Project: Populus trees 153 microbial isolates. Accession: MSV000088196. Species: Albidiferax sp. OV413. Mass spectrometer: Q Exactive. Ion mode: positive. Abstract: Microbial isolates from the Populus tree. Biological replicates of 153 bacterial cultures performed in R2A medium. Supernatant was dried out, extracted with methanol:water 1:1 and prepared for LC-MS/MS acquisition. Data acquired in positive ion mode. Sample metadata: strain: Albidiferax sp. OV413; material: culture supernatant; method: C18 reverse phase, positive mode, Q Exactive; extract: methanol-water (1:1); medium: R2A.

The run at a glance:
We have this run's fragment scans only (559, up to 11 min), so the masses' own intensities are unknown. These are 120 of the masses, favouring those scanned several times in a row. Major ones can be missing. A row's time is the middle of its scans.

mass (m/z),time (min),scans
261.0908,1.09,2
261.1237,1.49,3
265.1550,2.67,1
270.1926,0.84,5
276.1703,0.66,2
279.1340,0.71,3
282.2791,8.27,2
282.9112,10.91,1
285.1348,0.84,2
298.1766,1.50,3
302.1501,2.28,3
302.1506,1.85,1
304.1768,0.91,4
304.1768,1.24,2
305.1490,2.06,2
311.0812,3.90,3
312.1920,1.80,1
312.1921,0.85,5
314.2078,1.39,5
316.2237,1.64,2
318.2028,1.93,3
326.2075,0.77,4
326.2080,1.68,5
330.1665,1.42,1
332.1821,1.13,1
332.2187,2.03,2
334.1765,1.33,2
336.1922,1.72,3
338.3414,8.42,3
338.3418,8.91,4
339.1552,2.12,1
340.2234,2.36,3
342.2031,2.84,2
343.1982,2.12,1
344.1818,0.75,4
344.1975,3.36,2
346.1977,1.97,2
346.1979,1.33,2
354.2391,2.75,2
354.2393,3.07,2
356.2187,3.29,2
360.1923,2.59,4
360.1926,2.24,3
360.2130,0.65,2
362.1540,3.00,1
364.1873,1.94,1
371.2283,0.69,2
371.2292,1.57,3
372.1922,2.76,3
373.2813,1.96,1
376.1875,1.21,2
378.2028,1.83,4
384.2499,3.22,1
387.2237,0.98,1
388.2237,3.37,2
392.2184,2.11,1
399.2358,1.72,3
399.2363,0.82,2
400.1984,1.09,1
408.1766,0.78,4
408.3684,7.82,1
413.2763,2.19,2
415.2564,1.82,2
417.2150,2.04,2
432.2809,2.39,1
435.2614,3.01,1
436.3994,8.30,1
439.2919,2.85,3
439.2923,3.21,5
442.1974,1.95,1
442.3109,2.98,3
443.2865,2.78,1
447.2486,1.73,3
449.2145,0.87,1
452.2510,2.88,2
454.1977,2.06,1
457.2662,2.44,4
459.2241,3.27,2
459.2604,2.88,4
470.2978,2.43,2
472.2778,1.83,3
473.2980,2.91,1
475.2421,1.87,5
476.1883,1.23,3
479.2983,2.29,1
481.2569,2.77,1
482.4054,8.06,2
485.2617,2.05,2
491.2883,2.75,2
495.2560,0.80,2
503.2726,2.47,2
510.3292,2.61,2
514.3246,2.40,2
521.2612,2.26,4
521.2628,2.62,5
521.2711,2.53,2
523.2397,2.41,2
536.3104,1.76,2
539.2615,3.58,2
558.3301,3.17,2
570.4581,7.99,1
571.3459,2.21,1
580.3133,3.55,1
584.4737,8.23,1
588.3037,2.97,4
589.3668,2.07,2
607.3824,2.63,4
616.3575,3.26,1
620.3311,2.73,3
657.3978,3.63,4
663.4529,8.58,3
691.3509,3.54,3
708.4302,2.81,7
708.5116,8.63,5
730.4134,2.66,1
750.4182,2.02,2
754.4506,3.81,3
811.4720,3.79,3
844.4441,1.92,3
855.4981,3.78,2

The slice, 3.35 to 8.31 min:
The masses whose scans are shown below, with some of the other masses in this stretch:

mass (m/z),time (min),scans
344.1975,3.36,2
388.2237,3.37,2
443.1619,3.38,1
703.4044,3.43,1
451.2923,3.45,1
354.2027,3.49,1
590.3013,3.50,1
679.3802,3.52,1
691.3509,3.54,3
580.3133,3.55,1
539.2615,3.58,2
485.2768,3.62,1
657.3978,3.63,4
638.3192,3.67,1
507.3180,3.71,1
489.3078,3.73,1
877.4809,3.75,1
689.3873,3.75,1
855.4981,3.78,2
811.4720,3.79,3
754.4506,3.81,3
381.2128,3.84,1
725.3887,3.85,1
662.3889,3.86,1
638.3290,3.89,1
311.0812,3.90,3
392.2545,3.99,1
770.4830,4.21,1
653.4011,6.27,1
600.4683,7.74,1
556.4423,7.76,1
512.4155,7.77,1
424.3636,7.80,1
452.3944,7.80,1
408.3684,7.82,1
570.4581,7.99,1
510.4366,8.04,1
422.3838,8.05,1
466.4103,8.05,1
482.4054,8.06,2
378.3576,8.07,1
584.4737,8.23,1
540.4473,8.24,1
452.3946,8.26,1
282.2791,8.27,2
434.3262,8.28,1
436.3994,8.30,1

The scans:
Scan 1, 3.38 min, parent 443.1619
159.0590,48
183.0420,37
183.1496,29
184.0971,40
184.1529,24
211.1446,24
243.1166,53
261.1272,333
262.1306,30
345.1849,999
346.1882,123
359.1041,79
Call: Likely formula C16H31N2O8PS ([M+H]+, ion C16H32N2O8PS+). Likely class: Carboxylic acids and derivatives.
Candidates for C16H31N2O8PS [M+H]+, with the chance of each:
- CCCCC(=O)SCCNC(=O)CCNC(=O)C(O)C(C)(C)COP(=O)(O)O (in silico) 0.13
- CC(C)CC(=O)SCCNC(=O)CCNC(=O)C(O)C(C)(C)COP(=O)(O)O (in silico) 0.06
- something else 0.81
Assigned peaks:
- 359.1041 C11H24N2O7PS+ loss of C5H8O
- 345.1849 C16H29N2O4S+ loss of H3PO4
- 261.1272 C11H21N2O3S+
- 243.1166 C11H19N2O2S+
- 184.0971 C9H14NO3+
- 159.0590 C6H11N2OS+

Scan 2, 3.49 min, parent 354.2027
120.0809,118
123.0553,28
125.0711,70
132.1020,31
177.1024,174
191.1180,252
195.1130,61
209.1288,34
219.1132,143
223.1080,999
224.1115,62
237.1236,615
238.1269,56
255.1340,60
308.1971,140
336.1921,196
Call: Likely formula C17H27N3O5 ([M+H]+, ion C17H28N3O5+).
Assigned peaks:
- 336.1921 C17H26N3O4+ loss of H2O
- 308.1971 C16H26N3O3+ loss of CH2O2
- 255.1340 C12H19N2O4+ loss of C5H9NO
- 237.1236 C12H17N2O3+
- 223.1080 C11H15N2O3+
- 219.1132 C12H15N2O2+
- 195.1130 C10H15N2O2+
- 191.1180 C11H15N2O+
- 177.1024 C10H13N2O+
- 125.0711 C6H9N2O+

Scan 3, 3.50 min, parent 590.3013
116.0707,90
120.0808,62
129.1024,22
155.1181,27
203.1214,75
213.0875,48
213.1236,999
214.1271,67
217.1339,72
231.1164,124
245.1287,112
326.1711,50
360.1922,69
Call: Likely formula C29H43N5O6S ([M+H]+, ion C29H44N5O6S+). Likely class: Polypeptides.
Candidates for C29H43N5O6S [M+H]+, with the chance of each:
- CSCCC(NC(=O)C(N)C(C)C)C(=O)NC(Cc1ccccc1)C(=O)N1CCCC1C(=O)N1CCCC1C(=O)O (in silico) 0.20
- something else 0.80
Assigned peaks:
- 326.1711 C15H24N3O5+
- 245.1287 C14H17N2O2+
- 217.1339 C13H17N2O+
- 213.1236 C10H17N2O3+
- 213.0875 C9H13N2O4+
- 203.1214 C9H19N2OS+
- 116.0707 C5H10NO2+

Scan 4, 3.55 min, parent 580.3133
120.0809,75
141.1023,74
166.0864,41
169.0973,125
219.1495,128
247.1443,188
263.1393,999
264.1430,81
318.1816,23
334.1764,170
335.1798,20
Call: Likely formula C31H41N5O6 ([M+H]+, ion C31H42N5O6+). Likely class: Polypeptides.
Candidates for C31H41N5O6 [M+H]+, with the chance of each:
- CC(NC(=O)C(NC(=O)C(N)Cc1ccccc1)C(C)C)C(=O)N1CCCC1C(=O)NC(Cc1ccccc1)C(=O)O (in silico) 0.21
- something else 0.79
Assigned peaks:
- 334.1764 C17H24N3O4+
- 263.1393 C14H19N2O3+
- 247.1443 C14H19N2O2+
- 219.1495 C13H19N2O+
- 169.0973 C8H13N2O2+
- 166.0864 C9H12NO2+
- 141.1023 C7H13N2O+

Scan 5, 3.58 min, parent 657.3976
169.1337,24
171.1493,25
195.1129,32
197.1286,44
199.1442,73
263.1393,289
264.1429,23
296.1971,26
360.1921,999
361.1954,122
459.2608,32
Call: [M+H]+ of C34H52N6O7; probably CC(C)C(N)C(=O)NC(C(=O)NC(C(=O)N1CCCC1C(=O)N1CCCC1C(=O)NC(Cc1ccccc1)C(=O)O)C(C)C)C(C)C or a near isomer. Likely class: Polypeptides.
Assigned peaks:
- 360.1921 C19H26N3O4+
- 263.1393 C14H19N2O3+
- 199.1442 C10H19N2O2+
- 197.1286 C10H17N2O2+

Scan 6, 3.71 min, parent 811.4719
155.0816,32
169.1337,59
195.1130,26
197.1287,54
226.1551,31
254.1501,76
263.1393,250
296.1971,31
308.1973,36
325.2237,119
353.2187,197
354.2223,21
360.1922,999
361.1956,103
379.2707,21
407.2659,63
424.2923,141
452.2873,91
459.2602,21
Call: Best ion formula, uncertain: C41H63N8O9+.
Assigned peaks:
- 325.2237 C16H29N4O3+
- 263.1393 C14H19N2O3+
- 254.1501 C12H20N3O3+
- 197.1287 C10H17N2O2+
- 169.1337 C9H17N2O+

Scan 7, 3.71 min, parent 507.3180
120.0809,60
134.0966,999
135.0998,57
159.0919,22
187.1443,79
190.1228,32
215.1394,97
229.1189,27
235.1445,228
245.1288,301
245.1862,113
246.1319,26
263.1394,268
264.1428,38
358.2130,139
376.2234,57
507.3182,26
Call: Likely formula C26H42N4O6 ([M+H]+, ion C26H43N4O6+).
Assigned peaks:
- 507.3182 C26H43N4O6+ precursor
- 376.2234 C20H30N3O4+
- 358.2130 C20H28N3O3+
- 263.1394 C14H19N2O3+
- 245.1862 C12H25N2O3+
- 245.1288 C14H17N2O2+
- 235.1445 C13H19N2O2+
- 215.1394 C10H19N2O3+
- 187.1443 C9H19N2O2+
- 134.0966 C9H12N+

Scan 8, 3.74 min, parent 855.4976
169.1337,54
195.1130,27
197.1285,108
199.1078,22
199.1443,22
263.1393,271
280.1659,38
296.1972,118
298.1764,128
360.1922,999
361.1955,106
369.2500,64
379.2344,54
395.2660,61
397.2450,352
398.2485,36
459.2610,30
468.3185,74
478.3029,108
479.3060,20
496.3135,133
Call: [M+H]+ of C43H66N8O10; a weak lead is CC(C)C(NC(=O)C(NC(=O)C1CCCN1C(=O)C(N)C(C)O)C(C)C)C(=O)NC(C(=O)N1CCCC1C(=O)N1CCCC1C(=O)NC(Cc1ccccc1)C(=O)O)C(C)C or something close to it. Likely class: Polypeptides.
Assigned peaks:
- 298.1764 C14H24N3O4+
- 296.1972 C15H26N3O3+
- 263.1393 C14H19N2O3+
- 197.1285 C10H17N2O2+
- 169.1337 C9H17N2O+

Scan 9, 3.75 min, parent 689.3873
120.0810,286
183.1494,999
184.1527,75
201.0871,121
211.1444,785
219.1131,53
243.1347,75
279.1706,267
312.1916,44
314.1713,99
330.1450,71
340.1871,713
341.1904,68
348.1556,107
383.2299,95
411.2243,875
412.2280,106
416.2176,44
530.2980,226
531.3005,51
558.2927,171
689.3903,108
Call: Likely formula C34H52N6O9 ([M+H]+, ion C34H53N6O9+). Likely class: Polypeptides.
Assigned peaks:
- 689.3903 C34H53N6O9+ precursor
- 558.2927 C28H40N5O7+
- 530.2980 C27H40N5O6+
- 416.2176 C22H30N3O5+
- 411.2243 C19H31N4O6+
- 383.2299 C18H31N4O5+
- 348.1556 C17H22N3O5+
- 340.1871 C16H26N3O5+
- 330.1450 C17H20N3O4+
- 314.1713 C14H24N3O5+
- 312.1916 C15H26N3O4+
- 279.1706 C15H23N2O3+
- 219.1131 C12H15N2O2+
- 211.1444 C11H19N2O2+
- 201.0871 C8H13N2O4+
- 183.1494 C10H19N2O+

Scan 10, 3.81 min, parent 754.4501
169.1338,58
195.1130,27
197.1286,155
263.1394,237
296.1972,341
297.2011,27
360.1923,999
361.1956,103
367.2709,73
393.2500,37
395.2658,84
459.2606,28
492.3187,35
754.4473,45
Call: Likely formula C39H59N7O8 ([M+H]+, ion C39H60N7O8+). Likely class: Polypeptides.
Candidates for C39H59N7O8 [M+H]+, with the chance of each:
- CC(C)C(N)C(=O)N1CCCC1C(=O)NC(C(=O)NC(C(=O)N1CCCC1C(=O)N1CCCC1C(=O)NC(Cc1ccccc1)C(=O)O)C(C)C)C(C)C (in silico) 0.12
- something else 0.88
Assigned peaks:
- 754.4473 C39H60N7O8+ precursor
- 367.2709 C19H35N4O3+
- 296.1972 C15H26N3O3+
- 263.1394 C14H19N2O3+
- 197.1286 C10H17N2O2+
- 169.1338 C9H17N2O+

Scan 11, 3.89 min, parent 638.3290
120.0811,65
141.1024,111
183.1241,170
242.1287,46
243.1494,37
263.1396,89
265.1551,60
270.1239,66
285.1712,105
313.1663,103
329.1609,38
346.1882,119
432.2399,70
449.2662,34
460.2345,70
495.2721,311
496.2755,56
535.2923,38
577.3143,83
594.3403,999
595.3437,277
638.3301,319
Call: Best ion formula, uncertain: C32H44N7O7+.
Assigned peaks:
- 638.3301 C32H44N7O7+ precursor
- 594.3403 C31H44N7O5+ loss of CO2
- 577.3143 C31H41N6O5+ loss of CH3NO2
- 495.2721 C26H35N6O4+
- 346.1882 C17H24N5O3+
- 313.1663 C17H21N4O2+
- 285.1712 C16H21N4O+
- 270.1239 C15H16N3O2+
- 265.1551 C14H21N2O3+
- 263.1396 C14H19N2O3+
- 242.1287 C14H16N3O+
- 183.1241 C8H15N4O+
- 141.1024 C7H13N2O+

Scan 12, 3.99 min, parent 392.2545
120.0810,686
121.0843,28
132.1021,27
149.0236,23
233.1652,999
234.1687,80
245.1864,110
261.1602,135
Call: [M+H]+ of C21H33N3O4; a weak lead is Phe-Leu-Leu, CC(C)CC(NC(=O)C(CC(C)C)NC(=O)C(N)Cc1ccccc1)C(=O)O or something close to it. Likely class: Polypeptides.
Candidates for C21H33N3O4 [M+H]+, with the chance of each:
- Phe-Leu-Leu, CC(C)CC(NC(=O)C(CC(C)C)NC(=O)C(N)Cc1ccccc1)C(=O)O 0.34
- Phe-Leu-Ile, CCC(C)C(NC(=O)C(CC(C)C)NC(=O)C(N)Cc1ccccc1)C(=O)O 0.14
- Phe-Ile-Leu, CCC(C)C(NC(=O)C(N)Cc1ccccc1)C(=O)NC(CC(C)C)C(=O)O 0.08
- Phe-Ile-Ile, CCC(C)C(NC(=O)C(NC(=O)C(N)Cc1ccccc1)C(C)CC)C(=O)O 0.05
- something else 0.39
Assigned peaks:
- 261.1602 C15H21N2O2+
- 245.1864 C12H25N2O3+
- 233.1652 C14H21N2O+

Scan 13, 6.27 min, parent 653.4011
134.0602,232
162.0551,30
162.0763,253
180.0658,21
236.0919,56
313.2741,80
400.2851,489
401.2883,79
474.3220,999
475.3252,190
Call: Fragments with one fitting formula: 162.0763 C6H12NO4+. Formula candidates: C34H57N2O10+ 0.45.

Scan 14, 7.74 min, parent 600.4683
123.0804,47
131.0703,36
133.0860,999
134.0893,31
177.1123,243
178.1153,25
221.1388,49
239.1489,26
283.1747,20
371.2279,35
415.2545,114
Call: [M+NH4]+ of C30H62O10; probably Polidocanol, CCCCCCCCCCCCOCCOCCOCCOCCOCCOCCOCCOCCOCCO or a near isomer.
Assigned peaks:
- 415.2545 C18H39O10+
- 221.1388 C10H21O5+
- 177.1123 C8H17O4+
- 133.0860 C6H13O3+
- 123.0804 C8H11O+

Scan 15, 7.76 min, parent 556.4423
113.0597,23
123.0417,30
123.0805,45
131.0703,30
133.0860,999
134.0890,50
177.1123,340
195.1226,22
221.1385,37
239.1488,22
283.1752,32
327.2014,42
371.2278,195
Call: [M+NH4]+ of C28H58O9; a weak lead is Octaethylene glycol monododecyl ether, CCCCCCCCCCCCOCCOCCOCCOCCOCCOCCOCCOCCO or something close to it. Likely class: Organooxygen compounds.
Assigned peaks:
- 371.2278 C16H35O9+
- 327.2014 C14H31O8+
- 177.1123 C8H17O4+
- 133.0860 C6H13O3+
- 123.0805 C8H11O+

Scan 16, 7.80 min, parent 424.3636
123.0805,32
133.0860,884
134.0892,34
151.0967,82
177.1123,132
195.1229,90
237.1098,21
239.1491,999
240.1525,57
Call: [M+NH4]+ of C22H46O6; probably Laureth-5, CCCCCCCCCCCCOCCOCCOCCOCCOCCO or a near isomer. Likely class: Organooxygen compounds.
Candidates for C22H46O6 [M+NH4]+, with the chance of each:
- Laureth-5, CCCCCCCCCCCCOCCOCCOCCOCCOCCO 0.44
- CCCCCCCCCCC(C)OCCOCCOCCOCCOCCO 0.17
- CCCCCCCCCC(CC)OCCOCCOCCOCCOCCO 0.04
- CCCCCCCC(CCCC)OCCOCCOCCOCCOCCO 0.03
- something else 0.32
Assigned peaks:
- 239.1491 C10H23O6+
- 195.1229 C8H19O5+
- 151.0967 C6H15O4+

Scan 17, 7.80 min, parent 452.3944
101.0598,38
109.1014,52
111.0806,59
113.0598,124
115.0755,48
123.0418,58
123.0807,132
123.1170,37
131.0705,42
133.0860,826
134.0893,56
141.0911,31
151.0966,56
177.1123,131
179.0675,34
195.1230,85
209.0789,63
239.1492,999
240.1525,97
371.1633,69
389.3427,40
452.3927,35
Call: Likely formula C24H50O6 ([M+NH4]+, ion C24H54NO6+). Likely class: Organooxygen compounds.
Assigned peaks:
- 452.3927 C24H54NO6+ precursor
- 239.1492 C10H23O6+
- 195.1230 C8H19O5+
- 151.0966 C6H15O4+
- 131.0705 C6H11O3+
- 123.0807 C8H11O+
- 115.0755 C6H11O2+
- 113.0598 C6H9O2+
- 111.0806 C7H11O+
- 109.1014 C8H13+

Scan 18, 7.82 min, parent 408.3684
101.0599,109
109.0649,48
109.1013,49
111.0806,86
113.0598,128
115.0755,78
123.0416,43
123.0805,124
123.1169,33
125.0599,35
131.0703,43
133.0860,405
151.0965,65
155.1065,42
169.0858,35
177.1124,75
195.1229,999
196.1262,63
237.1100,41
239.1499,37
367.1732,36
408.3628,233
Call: [M+NH4]+ of C22H46O5; a weak lead is 2-[2-[2-(2-tetradecoxyethoxy)ethoxy]ethoxy]ethanol, CCCCCCCCCCCCCCOCCOCCOCCOCCO or something close to it.
Assigned peaks:
- 195.1229 C8H19O5+
- 155.1065 C9H15O2+
- 151.0965 C6H15O4+
- 131.0703 C6H11O3+
- 123.0805 C8H11O+
- 115.0755 C6H11O2+
- 113.0598 C6H9O2+
- 111.0806 C7H11O+
- 109.1013 C8H13+
- 109.0649 C7H9O+
- 101.0599 C5H9O2+

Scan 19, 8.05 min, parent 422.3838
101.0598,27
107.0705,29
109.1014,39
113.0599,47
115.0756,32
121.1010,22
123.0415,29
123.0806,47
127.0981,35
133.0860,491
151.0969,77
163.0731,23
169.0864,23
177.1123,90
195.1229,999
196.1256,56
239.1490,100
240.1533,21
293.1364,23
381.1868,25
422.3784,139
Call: Likely formula C23H48O5 ([M+NH4]+, ion C23H52NO5+). Likely class: Organooxygen compounds.
Candidates for C23H48O5 [M+NH4]+, with the chance of each:
- 2-[2-[2-(2-pentadecoxyethoxy)ethoxy]ethoxy]ethanol, CCCCCCCCCCCCCCCOCCOCCOCCOCCO 0.48
- something else 0.52
Assigned peaks:
- 195.1229 C8H19O5+
- 151.0969 C6H15O4+
- 123.0806 C8H11O+
- 113.0599 C6H9O2+

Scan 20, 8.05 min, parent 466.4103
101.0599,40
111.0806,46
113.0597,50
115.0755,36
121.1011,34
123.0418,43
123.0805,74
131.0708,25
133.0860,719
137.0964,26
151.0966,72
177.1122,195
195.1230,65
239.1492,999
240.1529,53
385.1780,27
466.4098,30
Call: Best ion formula, uncertain: C25H56NO6+.
Candidates for C25H52O6 [M+NH4]+, with the chance of each:
- CCCCCCCCCCCCCCCOCCOCCOCCOCCOCCO 0.22
- CCCCCCCCCCCCCC(C)OCCOCCOCCOCCOCCO (in silico) 0.03
- something else 0.75
Assigned peaks:
- 466.4098 C25H56NO6+ precursor
- 239.1492 C10H23O6+
- 195.1230 C8H19O5+
- 151.0966 C6H15O4+
- 123.0805 C8H11O+
- 113.0597 C6H9O2+
- 111.0806 C7H11O+

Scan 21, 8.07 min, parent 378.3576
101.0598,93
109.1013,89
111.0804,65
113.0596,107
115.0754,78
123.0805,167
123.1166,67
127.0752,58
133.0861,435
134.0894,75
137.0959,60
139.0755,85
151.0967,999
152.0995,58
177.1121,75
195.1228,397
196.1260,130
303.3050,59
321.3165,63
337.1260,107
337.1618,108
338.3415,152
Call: [M+NH4]+ of C21H44O4; a weak lead is 2-[2-(2-pentadecoxyethoxy)ethoxy]ethanol, CCCCCCCCCCCCCCCOCCOCCOCCO or something close to it.
Assigned peaks:
- 151.0967 C6H15O4+
- 137.0959 C9H13O+
- 127.0752 C7H11O2+
- 123.1166 C9H15+
- 123.0805 C8H11O+
- 115.0754 C6H11O2+
- 113.0596 C6H9O2+
- 111.0804 C7H11O+
- 109.1013 C8H13+
- 101.0598 C5H9O2+

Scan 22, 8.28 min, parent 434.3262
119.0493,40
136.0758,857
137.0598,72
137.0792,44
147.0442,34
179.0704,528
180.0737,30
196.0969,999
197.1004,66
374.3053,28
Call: Likely formula C26H43NO4 ([M+H]+, ion C26H44NO4+). Likely class: Carboxylic acids and derivatives.
Candidates for C26H43NO4 [M+H]+, with the chance of each:
- CCCCCCCCCCCCCCCC(=O)NC(Cc1ccc(O)cc1)C(=O)OC (in silico) 0.20
- something else 0.80
Assigned peaks:
- 196.0969 C10H14NO3+
- 179.0704 C10H11O3+
- 137.0598 C8H9O2+
- 136.0758 C8H10NO+

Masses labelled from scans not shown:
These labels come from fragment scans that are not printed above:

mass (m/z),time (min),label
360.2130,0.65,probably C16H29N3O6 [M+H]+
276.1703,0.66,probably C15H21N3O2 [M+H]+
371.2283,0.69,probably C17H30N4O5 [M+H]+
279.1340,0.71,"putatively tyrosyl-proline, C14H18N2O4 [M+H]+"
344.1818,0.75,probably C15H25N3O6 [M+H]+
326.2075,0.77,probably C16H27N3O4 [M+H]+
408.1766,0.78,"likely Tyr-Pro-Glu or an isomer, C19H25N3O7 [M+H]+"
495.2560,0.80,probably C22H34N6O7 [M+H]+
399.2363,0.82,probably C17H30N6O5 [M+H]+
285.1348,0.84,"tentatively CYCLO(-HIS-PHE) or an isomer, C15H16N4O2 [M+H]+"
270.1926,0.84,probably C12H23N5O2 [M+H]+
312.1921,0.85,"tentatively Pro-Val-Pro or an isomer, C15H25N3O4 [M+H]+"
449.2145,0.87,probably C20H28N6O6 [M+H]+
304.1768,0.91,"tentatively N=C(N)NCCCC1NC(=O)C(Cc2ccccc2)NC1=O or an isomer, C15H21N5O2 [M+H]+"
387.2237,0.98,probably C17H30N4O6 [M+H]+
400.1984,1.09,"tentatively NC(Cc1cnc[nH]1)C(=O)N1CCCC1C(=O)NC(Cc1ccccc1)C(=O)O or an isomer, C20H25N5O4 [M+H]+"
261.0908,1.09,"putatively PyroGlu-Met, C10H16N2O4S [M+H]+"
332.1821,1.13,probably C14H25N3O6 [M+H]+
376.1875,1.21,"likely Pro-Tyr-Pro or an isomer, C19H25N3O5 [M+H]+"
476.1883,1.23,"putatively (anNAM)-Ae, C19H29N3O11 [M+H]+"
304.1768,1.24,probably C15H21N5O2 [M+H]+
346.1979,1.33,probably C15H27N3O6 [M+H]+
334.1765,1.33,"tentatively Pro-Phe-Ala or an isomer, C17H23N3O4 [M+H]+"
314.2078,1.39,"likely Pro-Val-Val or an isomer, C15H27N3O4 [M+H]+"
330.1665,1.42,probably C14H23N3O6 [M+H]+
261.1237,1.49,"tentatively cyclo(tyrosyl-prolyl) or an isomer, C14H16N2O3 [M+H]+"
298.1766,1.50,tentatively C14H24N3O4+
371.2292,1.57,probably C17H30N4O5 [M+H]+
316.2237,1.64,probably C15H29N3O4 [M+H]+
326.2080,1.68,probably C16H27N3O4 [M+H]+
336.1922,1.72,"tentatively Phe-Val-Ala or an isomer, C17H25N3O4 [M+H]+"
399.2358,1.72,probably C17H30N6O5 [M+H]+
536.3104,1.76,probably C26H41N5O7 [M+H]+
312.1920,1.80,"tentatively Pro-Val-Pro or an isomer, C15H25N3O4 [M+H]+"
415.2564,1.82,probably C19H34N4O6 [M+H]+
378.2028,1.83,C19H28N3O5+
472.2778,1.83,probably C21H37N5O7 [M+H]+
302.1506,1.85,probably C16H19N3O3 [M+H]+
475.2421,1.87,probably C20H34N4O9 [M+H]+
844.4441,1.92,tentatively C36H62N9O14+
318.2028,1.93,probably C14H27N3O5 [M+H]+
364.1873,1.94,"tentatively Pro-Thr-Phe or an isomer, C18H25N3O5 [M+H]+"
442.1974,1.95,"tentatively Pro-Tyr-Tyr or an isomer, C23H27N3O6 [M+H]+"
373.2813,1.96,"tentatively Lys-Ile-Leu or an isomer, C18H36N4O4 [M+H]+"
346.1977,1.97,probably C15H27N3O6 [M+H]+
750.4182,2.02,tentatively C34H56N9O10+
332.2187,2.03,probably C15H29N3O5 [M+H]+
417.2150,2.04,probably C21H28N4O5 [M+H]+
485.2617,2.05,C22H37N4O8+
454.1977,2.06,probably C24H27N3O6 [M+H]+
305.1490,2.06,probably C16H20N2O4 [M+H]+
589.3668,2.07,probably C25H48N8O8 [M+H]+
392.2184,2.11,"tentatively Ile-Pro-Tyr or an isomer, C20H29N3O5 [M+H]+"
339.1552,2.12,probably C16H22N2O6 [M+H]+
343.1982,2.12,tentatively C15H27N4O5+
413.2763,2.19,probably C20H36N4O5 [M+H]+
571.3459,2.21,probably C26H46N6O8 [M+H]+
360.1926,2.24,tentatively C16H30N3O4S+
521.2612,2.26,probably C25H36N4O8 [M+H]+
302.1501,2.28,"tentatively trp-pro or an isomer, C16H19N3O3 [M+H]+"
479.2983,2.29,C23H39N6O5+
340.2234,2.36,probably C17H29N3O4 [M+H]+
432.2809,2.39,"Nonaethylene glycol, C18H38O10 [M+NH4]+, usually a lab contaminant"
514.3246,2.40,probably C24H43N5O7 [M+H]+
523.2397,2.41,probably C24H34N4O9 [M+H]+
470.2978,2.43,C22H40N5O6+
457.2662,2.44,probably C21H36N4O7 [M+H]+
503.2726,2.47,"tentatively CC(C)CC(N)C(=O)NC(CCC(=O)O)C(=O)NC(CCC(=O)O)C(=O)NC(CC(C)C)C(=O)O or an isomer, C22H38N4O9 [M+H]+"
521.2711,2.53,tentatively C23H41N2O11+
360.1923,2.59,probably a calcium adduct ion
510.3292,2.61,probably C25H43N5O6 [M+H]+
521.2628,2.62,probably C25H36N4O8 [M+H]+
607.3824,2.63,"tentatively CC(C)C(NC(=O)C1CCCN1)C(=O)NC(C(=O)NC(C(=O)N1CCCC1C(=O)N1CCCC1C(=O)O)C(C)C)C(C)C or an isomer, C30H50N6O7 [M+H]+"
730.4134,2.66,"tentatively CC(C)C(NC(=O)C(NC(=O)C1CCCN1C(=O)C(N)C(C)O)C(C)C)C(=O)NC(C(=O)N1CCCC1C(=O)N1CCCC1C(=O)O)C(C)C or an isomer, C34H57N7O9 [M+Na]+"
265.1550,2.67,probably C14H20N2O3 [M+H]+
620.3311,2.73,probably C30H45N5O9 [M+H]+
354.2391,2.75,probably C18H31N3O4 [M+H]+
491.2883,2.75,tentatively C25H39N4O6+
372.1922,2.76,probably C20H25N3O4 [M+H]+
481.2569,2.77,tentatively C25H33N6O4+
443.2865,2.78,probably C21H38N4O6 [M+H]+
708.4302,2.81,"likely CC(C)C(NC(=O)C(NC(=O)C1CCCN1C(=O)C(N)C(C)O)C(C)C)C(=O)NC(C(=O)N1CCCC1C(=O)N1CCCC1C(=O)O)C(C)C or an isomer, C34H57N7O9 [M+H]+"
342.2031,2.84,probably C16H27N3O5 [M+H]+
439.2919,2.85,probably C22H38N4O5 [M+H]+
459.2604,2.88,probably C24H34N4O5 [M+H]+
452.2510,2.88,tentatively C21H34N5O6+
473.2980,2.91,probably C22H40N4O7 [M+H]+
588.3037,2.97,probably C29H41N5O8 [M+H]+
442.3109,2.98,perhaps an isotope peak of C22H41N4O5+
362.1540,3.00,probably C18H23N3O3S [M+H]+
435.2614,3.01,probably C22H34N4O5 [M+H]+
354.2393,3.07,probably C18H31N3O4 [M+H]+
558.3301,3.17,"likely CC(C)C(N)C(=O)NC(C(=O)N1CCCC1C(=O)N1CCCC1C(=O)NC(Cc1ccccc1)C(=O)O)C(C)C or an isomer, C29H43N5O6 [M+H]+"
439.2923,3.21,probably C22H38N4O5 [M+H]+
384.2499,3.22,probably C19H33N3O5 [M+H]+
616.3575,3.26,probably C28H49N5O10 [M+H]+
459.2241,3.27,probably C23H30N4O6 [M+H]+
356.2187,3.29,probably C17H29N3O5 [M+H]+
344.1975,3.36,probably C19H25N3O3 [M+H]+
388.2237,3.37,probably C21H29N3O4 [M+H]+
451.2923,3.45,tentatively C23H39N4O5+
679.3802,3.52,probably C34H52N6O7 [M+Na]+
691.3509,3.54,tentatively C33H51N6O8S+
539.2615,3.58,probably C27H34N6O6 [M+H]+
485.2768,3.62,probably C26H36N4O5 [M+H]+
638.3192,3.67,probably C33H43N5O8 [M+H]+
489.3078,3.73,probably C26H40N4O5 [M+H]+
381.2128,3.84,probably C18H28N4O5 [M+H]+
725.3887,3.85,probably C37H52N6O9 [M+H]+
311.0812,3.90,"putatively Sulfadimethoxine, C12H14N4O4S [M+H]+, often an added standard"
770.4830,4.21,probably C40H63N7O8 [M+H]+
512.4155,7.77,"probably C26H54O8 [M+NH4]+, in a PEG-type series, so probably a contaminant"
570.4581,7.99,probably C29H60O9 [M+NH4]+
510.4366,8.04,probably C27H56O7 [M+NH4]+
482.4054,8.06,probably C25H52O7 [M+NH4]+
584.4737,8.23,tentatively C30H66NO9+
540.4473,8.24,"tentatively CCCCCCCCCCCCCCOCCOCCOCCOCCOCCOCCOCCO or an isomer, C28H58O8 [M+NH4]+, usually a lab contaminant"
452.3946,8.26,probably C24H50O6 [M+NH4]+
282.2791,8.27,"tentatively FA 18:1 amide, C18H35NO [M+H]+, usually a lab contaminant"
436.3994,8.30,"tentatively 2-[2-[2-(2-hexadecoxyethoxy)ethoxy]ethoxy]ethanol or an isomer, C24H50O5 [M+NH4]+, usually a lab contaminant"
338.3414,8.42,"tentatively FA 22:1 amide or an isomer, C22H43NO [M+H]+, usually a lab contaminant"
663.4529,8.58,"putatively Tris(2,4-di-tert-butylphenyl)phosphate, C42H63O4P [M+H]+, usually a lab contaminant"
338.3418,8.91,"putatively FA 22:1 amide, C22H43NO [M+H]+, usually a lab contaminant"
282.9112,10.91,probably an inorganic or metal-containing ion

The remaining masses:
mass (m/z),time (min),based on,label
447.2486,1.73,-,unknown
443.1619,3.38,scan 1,probably C16H31N2O8PS [M+H]+
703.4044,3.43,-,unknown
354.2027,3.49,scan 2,probably C17H27N3O5 [M+H]+
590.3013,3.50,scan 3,probably C29H43N5O6S [M+H]+
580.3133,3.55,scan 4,probably C31H41N5O6 [M+H]+
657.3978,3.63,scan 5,"likely CC(C)C(N)C(=O)NC(C(=O)NC(C(=O)N1CCCC1C(=O)N1CCCC1C(=O)NC(Cc1ccccc1)C(=O)O)C(C)C)C(C)C or an isomer, C34H52N6O7 [M+H]+"
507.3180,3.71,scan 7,probably C26H42N4O6 [M+H]+
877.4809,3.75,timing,probably [M+Na]+ of the molecule that gives 855.4981 (C43H66N8O10)
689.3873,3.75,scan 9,probably C34H52N6O9 [M+H]+
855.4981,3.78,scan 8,"tentatively CC(C)C(NC(=O)C(NC(=O)C1CCCN1C(=O)C(N)C(C)O)C(C)C)C(=O)NC(C(=O)N1CCCC1C(=O)N1CCCC1C(=O)NC(Cc1ccccc1)C(=O)O)C(C)C or an isomer, C43H66N8O10 [M+H]+"
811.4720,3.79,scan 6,tentatively C41H63N8O9+
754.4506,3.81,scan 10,probably C39H59N7O8 [M+H]+
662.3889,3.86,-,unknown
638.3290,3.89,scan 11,tentatively C32H44N7O7+
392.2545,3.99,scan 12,"tentatively Phe-Leu-Leu or an isomer, C21H33N3O4 [M+H]+"
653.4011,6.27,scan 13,unknown
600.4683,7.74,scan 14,"likely Polidocanol or an isomer, C30H62O10 [M+NH4]+, usually a lab contaminant"
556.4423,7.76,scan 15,"tentatively Octaethylene glycol monododecyl ether or an isomer, C28H58O9 [M+NH4]+, usually a lab contaminant"
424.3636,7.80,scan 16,"likely Laureth-5 or an isomer, C22H46O6 [M+NH4]+, usually a lab contaminant"
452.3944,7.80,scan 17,probably C24H50O6 [M+NH4]+
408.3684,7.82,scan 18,"tentatively 2-[2-[2-(2-tetradecoxyethoxy)ethoxy]ethoxy]ethanol or an isomer, C22H46O5 [M+NH4]+, usually a lab contaminant"
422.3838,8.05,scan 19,probably C23H48O5 [M+NH4]+
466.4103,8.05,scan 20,tentatively C25H56NO6+
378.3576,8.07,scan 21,"tentatively 2-[2-(2-pentadecoxyethoxy)ethoxy]ethanol or an isomer, C21H44O4 [M+NH4]+, usually a lab contaminant"
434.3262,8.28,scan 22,probably C26H43NO4 [M+H]+
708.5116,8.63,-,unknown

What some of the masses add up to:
- At 3.78 min, 2 masses probably come from one molecule, tentatively CC(C)C(NC(=O)C(NC(=O)C1CCCN1C(=O)C(N)C(C)O)C(C)C)C(=O)NC(C(=O)N1CCCC1C(=O)N1CCCC1C(=O)NC(Cc1ccccc1)C(=O)O)C(C)C or an isomer (C43H66N8O10): 855.4981 [M+H]+ and 877.4809 [M+Na]+.